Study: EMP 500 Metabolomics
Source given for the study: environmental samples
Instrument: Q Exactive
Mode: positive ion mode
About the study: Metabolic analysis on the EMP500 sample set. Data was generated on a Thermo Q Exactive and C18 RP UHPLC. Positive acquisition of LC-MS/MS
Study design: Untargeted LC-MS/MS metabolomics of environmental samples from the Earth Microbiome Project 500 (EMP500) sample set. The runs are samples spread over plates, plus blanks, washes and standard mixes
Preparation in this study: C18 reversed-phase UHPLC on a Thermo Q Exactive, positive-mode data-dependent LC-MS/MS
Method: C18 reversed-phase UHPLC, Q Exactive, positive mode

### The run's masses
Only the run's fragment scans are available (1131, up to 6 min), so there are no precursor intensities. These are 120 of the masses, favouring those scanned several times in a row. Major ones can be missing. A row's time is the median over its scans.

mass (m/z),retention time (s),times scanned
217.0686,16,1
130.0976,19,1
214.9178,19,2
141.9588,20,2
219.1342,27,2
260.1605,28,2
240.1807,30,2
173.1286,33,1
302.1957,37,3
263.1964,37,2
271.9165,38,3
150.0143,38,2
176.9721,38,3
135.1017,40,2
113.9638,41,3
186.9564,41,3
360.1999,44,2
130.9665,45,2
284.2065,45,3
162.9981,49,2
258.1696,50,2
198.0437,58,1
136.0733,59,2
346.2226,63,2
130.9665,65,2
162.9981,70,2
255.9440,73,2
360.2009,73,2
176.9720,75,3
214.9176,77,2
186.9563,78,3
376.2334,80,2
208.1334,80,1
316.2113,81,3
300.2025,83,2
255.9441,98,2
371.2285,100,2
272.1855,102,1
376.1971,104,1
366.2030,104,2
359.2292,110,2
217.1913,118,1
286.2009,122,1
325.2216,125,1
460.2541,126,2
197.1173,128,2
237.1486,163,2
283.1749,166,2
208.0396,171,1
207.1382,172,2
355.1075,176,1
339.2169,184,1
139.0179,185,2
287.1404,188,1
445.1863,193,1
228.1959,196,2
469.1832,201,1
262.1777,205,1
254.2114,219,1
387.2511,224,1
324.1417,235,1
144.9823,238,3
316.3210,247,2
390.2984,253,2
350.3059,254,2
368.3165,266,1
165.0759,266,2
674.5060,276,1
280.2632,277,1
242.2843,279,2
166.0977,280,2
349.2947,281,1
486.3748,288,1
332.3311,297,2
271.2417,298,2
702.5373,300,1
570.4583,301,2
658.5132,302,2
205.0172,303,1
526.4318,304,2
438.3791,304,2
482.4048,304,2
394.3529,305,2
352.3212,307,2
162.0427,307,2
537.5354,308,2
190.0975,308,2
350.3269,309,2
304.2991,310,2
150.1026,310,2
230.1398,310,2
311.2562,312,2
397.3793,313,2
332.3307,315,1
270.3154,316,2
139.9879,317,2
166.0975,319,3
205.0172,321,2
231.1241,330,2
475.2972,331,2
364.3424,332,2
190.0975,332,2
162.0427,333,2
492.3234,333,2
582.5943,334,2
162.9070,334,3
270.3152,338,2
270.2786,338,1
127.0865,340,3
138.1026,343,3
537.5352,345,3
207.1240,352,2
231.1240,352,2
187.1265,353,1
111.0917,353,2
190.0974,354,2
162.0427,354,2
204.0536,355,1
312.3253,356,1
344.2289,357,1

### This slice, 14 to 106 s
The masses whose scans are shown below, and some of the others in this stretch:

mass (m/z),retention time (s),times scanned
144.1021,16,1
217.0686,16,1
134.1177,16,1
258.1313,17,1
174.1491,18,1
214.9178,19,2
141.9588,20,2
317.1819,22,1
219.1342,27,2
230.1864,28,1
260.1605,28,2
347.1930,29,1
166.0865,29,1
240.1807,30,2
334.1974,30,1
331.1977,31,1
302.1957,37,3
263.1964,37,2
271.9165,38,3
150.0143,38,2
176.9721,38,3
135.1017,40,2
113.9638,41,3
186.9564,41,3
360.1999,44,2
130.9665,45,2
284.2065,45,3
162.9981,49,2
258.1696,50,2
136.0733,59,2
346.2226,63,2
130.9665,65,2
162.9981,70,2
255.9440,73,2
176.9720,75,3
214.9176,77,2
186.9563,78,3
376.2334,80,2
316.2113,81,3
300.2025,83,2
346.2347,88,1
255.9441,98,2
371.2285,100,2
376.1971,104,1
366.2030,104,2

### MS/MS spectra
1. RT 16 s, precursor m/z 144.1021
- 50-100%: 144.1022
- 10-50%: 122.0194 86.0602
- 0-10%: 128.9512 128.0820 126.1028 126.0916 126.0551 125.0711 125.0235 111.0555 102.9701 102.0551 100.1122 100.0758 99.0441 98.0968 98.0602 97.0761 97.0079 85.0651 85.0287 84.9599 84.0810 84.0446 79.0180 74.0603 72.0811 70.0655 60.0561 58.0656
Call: Composition C7H14NO2+; not identified further.
Annotated peaks:
  58.0656 C3H8N+ loss of C4H6O2
  70.0655 C4H8N+ loss of C3H6O2
  72.0811 C4H10N+ loss of C3H4O2
  74.0603 C3H8NO+ loss of C4H6O
  79.0180 C5H3O+
  84.0446 C4H6NO+ loss of C3H8O
  84.0810 C5H10N+ loss of C2H4O2
  85.0287 C4H5O2+ loss of C3H9N
  85.0651 C5H9O+ loss of C2H5NO
  86.0602 C4H8NO+ loss of C3H6O
  98.0602 C5H8NO+ loss of C2H6O
  98.0968 C6H12N+ loss of CH2O2
  99.0441 C5H7O2+ loss of C2H7N
  100.0758 C5H10NO+ loss of C2H4O
  100.1122 C6H14N+ loss of CO2
  102.0551 C4H8NO2+ loss of C3H6
  126.0916 C7H12NO+ loss of H2O
  144.1022 precursor

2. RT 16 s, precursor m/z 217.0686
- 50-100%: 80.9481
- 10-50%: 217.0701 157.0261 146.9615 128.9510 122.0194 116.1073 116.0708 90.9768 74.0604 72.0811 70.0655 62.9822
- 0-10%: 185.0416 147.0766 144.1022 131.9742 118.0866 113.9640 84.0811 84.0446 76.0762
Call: Likely inorganic or metal-containing ion. A better scan would help confirm this.

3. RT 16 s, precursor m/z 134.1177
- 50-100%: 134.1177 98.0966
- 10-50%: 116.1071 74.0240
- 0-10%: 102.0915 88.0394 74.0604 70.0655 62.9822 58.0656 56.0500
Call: [M+H]+ of C6H15NO2. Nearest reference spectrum Diisopropanolamine, CC(O)CNCC(C)O; the fit is partial, so an isomer is as likely.
Annotated peaks:
  56.0500 C3H6N+
  58.0656 C3H8N+ loss of C3H8O2
  70.0655 C4H8N+
  98.0966 C6H12N+ loss of 2 H2O
  116.1071 C6H14NO+ loss of H2O
  134.1177 precursor

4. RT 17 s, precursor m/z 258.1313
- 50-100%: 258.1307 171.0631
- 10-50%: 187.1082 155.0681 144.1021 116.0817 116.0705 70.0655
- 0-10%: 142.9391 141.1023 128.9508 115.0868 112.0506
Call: Ion C10H21NNaO5+, likely [M+Na]+ of C10H21NO5; structure open. Another ion of the same compound would help confirm this.
Annotated peaks:
  70.0655 C4H8N+ loss of C6H13NaO5
  116.0705 C5H10NO2+ loss of C5H11NaO3
  144.1021 C7H14NO2+ loss of C3H7NaO3
  155.0681 C6H12NaO3+ loss of C4H9NO2
  171.0631 C6H12NaO4+ loss of C4H9NO
  258.1307 precursor

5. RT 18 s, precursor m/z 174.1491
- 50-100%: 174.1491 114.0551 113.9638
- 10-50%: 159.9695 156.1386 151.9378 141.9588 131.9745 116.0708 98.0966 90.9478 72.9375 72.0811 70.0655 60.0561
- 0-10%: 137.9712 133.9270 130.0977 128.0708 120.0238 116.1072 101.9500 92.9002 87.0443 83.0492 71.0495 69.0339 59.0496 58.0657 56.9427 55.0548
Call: Composition C9H20NO2+; not identified further. Another ion of the same compound would help confirm this. Some main peaks are unassigned, so the spectrum may be mixed.

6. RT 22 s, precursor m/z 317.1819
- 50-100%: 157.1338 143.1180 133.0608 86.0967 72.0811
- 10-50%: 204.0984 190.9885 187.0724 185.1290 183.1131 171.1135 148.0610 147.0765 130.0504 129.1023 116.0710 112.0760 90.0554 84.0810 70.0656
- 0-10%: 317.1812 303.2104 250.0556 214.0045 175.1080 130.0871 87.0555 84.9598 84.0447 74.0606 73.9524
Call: Ion C13H25N4O5+, likely [M+H]+ of C13H24N4O5; structure open.
Annotated peaks:
  70.0656 C4H8N+
  72.0811 C4H10N+
  74.0606 C3H8NO+
  84.0447 C4H6NO+
  84.0810 C5H10N+
  86.0967 C5H12N+
  87.0555 C3H7N2O+
  90.0554 C3H8NO2+
  112.0760 C6H10NO+
  116.0710 C5H10NO2+
  129.1023 C6H13N2O+ loss of C7H12N2O4
  130.0504 C5H8NO3+ loss of C8H17N3O2
  130.0871 C6H12NO2+ loss of C7H13N3O3
  133.0608 C4H9N2O3+ loss of C9H16N2O2
  143.1180 C7H15N2O+ loss of C6H10N2O4
  147.0765 C5H11N2O3+ loss of C8H14N2O2
  148.0610 C5H10NO4+ loss of C8H15N3O
  157.1338 C8H17N2O+ loss of C5H8N2O4
  171.1135 C8H15N2O2+ loss of C5H10N2O3
  175.1080 C7H15N2O3+ loss of C6H10N2O2
  183.1131 C9H15N2O2+ loss of C4H10N2O3
  185.1290 C9H17N2O2+ loss of C4H8N2O3
  187.0724 C7H11N2O4+ loss of C6H14N2O
  204.0984 C7H14N3O4+ loss of C6H11NO
  317.1812 precursor

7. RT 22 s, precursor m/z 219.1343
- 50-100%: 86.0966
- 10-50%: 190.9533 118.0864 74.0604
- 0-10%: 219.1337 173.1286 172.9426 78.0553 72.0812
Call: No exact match. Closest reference: gamma-Glutamyl-2-aminobutyric acid, CCC(NC(=O)CCC(N)C(=O)O)C(=O)O ([M+H]+ 233.1132), shifted by -13.9793 (+H2 -O). Ion C9H19N2O4+, neutral C9H18N2O4. The link is tentative.
Annotated peaks:
  72.0812 C4H10N+ loss of C5H9NO4
  74.0604 C3H8NO+ loss of C6H11NO3
  86.0966 C5H12N+ loss of C4H7NO4
  118.0864 C5H12NO2+ loss of C4H7NO2
  173.1286 C8H17N2O2+ loss of CH2O2
  219.1337 precursor

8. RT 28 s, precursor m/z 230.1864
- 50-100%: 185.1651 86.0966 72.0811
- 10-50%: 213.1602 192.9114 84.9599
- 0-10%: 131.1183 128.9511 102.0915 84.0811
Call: Ion C11H24N3O2+, likely [M+H]+ of C11H23N3O2; structure open.
Annotated peaks:
  72.0811 C4H10N+ loss of C7H14N2O2
  84.0811 C5H10N+ loss of C6H14N2O2
  86.0966 C5H12N+ loss of C6H12N2O2
  102.0915 C5H12NO+ loss of C6H12N2O
  131.1183 C6H15N2O+ loss of C5H9NO
  185.1651 C10H21N2O+ loss of CH3NO
  213.1602 C11H21N2O2+ loss of NH3

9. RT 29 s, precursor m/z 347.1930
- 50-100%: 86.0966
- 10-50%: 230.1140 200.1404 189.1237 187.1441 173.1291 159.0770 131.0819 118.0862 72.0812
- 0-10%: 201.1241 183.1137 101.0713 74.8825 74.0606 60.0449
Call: Ion C14H27N4O6+, likely [M+H]+ of C14H26N4O6; structure open.
Annotated peaks:
  60.0449 C2H6NO+
  72.0812 C4H10N+
  74.0606 C3H8NO+
  86.0966 C5H12N+
  101.0713 C4H9N2O+
  118.0862 C5H12NO2+
  131.0819 C5H11N2O2+
  159.0770 C6H11N2O3+ loss of C8H16N2O3
  173.1291 C8H17N2O2+ loss of C6H10N2O4
  183.1137 C9H15N2O2+ loss of C5H12N2O4
  187.1441 C9H19N2O2+ loss of C5H8N2O4
  189.1237 C8H17N2O3+ loss of C6H10N2O3
  200.1404 C9H18N3O2+ loss of C5H9NO4
  201.1241 C9H17N2O3+ loss of C5H10N2O3
  230.1140 C9H16N3O4+ loss of C5H11NO2

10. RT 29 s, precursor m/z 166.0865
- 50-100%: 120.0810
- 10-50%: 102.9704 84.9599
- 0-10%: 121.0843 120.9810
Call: Composition C9H12NO2+; not identified further. May be an in-source fragment.
Annotated peaks:
  120.0810 C8H10N+ loss of CH2O2

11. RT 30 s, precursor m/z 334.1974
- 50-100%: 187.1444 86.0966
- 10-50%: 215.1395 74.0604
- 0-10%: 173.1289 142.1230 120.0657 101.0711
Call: Ion C14H28N3O6+, likely [M+H]+ of C14H27N3O6; structure open.
Ranked candidates for C14H27N3O6 [M+H]+:
  Thr-Leu-Thr, CC(C)CC(NC(=O)C(N)C(C)O)C(=O)NC(C(=O)O)C(C)O: 0.19
  Thr-Ile-Thr, CCC(C)C(NC(=O)C(N)C(C)O)C(=O)NC(C(=O)O)C(C)O: 0.11
  not listed: 0.70
Annotated peaks:
  74.0604 C3H8NO+
  86.0966 C5H12N+
  101.0711 C4H9N2O+
  120.0657 C4H10NO3+
  142.1230 C8H16NO+ loss of C6H12N2O5
  173.1289 C8H17N2O2+ loss of C6H11NO4
  187.1444 C9H19N2O2+ loss of C5H9NO4
  215.1395 C10H19N2O3+ loss of C4H9NO3

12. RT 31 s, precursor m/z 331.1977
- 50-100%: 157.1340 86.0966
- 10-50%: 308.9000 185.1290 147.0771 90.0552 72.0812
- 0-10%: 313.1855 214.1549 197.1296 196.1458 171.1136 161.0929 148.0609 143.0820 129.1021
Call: Ion C14H27N4O5+, likely [M+H]+ of C14H26N4O5; structure open.
Annotated peaks:
  72.0812 C4H10N+
  86.0966 C5H12N+
  90.0552 C3H8NO2+
  129.1021 C6H13N2O+
  143.0820 C6H11N2O2+ loss of C8H16N2O3
  147.0771 C5H11N2O3+ loss of C9H16N2O2
  148.0609 C5H10NO4+ loss of C9H17N3O
  157.1340 C8H17N2O+ loss of C6H10N2O4
  161.0929 C6H13N2O3+ loss of C8H14N2O2
  171.1136 C8H15N2O2+ loss of C6H12N2O3
  185.1290 C9H17N2O2+ loss of C5H10N2O3
  197.1296 C10H17N2O2+ loss of C4H10N2O3
  214.1549 C10H20N3O2+ loss of C4H7NO3

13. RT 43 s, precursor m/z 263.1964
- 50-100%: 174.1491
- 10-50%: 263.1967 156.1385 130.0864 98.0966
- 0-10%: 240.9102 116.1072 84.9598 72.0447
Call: Ion C12H27N2O4+, likely [M+H]+ of C12H26N2O4; structure open.
Annotated peaks:
  72.0447 C3H6NO+ loss of C9H21NO3
  98.0966 C6H12N+ loss of C6H15NO4
  116.1072 C6H14NO+ loss of C6H13NO3
  130.0864 C6H12NO2+ loss of C6H15NO2
  156.1385 C9H18NO+ loss of C3H9NO3
  174.1491 C9H20NO2+ loss of C3H7NO2
  263.1967 precursor

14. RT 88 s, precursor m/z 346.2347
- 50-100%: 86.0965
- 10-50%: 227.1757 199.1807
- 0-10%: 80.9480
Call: Ion C16H32N3O5+, likely [M+H]+ of C16H31N3O5; structure open.
Annotated peaks:
  86.0965 C5H12N+
  199.1807 C11H23N2O+ loss of C5H9NO4
  227.1757 C12H23N2O2+ loss of C4H9NO3

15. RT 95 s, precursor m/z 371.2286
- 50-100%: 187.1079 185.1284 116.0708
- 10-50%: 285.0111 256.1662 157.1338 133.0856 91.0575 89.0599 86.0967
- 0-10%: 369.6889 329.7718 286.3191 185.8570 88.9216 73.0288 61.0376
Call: Ion C17H31N4O5+, likely [M+H]+ of C17H30N4O5; structure open. Likely class: Polypeptides.
Ranked candidates for C17H30N4O5 [M+H]+:
  Ala-Leu-Ala-Pro, CC(C)CC(NC(=O)C(C)N)C(=O)NC(C)C(=O)N1CCCC1C(=O)O: 0.15
  not listed: 0.85
Annotated peaks:
  73.0288 C3H5O2+
  86.0967 C5H12N+
  116.0708 C5H10NO2+
  157.1338 C8H17N2O+
  185.1284 C9H17N2O2+ loss of C8H14N2O3
  187.1079 C8H15N2O3+ loss of C9H16N2O2
  256.1662 C12H22N3O3+ loss of C5H9NO2

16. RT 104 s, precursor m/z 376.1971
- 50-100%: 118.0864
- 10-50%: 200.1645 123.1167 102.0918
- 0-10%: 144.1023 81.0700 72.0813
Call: Composition C17H30NO8+; not identified further.
Annotated peaks:
  72.0813 C4H10N+
  81.0700 C6H9+
  102.0918 C5H12NO+
  118.0864 C5H12NO2+
  123.1167 C9H15+
  144.1023 C7H14NO2+
  200.1645 C11H22NO2+ loss of C6H8O6

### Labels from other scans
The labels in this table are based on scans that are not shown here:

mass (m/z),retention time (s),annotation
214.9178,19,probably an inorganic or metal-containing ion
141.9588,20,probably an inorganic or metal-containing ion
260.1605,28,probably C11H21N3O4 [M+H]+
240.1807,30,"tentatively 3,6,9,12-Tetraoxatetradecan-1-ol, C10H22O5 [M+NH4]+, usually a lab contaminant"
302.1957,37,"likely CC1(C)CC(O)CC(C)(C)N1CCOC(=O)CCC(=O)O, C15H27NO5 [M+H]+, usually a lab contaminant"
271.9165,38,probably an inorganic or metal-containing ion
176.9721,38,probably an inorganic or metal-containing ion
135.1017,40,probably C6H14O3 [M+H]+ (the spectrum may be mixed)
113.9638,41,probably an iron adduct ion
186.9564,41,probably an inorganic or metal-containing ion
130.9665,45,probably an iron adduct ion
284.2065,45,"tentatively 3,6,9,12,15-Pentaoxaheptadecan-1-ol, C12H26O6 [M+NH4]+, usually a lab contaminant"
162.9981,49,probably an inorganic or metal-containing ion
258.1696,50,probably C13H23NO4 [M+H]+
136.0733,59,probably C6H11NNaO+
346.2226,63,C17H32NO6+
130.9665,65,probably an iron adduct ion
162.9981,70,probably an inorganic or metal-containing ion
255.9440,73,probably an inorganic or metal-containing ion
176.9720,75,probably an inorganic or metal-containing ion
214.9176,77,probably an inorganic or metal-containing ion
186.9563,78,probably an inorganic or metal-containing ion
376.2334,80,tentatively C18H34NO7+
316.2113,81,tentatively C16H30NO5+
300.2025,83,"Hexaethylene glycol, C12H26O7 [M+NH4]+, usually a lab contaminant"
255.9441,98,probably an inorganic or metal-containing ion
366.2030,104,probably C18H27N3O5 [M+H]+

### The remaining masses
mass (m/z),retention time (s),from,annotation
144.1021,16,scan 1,C7H14NO2+
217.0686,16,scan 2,probably an inorganic or metal-containing ion
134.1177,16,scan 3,"tentatively Diisopropanolamine or an isomer, C6H15NO2 [M+H]+, usually a lab contaminant"
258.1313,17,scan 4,probably C10H21NO5 [M+Na]+
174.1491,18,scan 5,probably C9H20NO2+ (the spectrum may be mixed)
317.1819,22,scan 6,probably C13H24N4O5 [M+H]+
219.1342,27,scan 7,probably C9H18N2O4 [M+H]+
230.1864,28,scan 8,probably C11H23N3O2 [M+H]+
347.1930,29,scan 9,probably C14H26N4O6 [M+H]+
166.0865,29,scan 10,C9H12NO2+
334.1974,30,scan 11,probably C14H27N3O6 [M+H]+
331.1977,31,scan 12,probably C14H26N4O5 [M+H]+
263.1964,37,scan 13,probably C12H26N2O4 [M+H]+
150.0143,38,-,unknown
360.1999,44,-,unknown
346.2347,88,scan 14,probably C16H31N3O5 [M+H]+
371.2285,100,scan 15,probably C17H30N4O5 [M+H]+
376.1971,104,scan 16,C17H30NO8+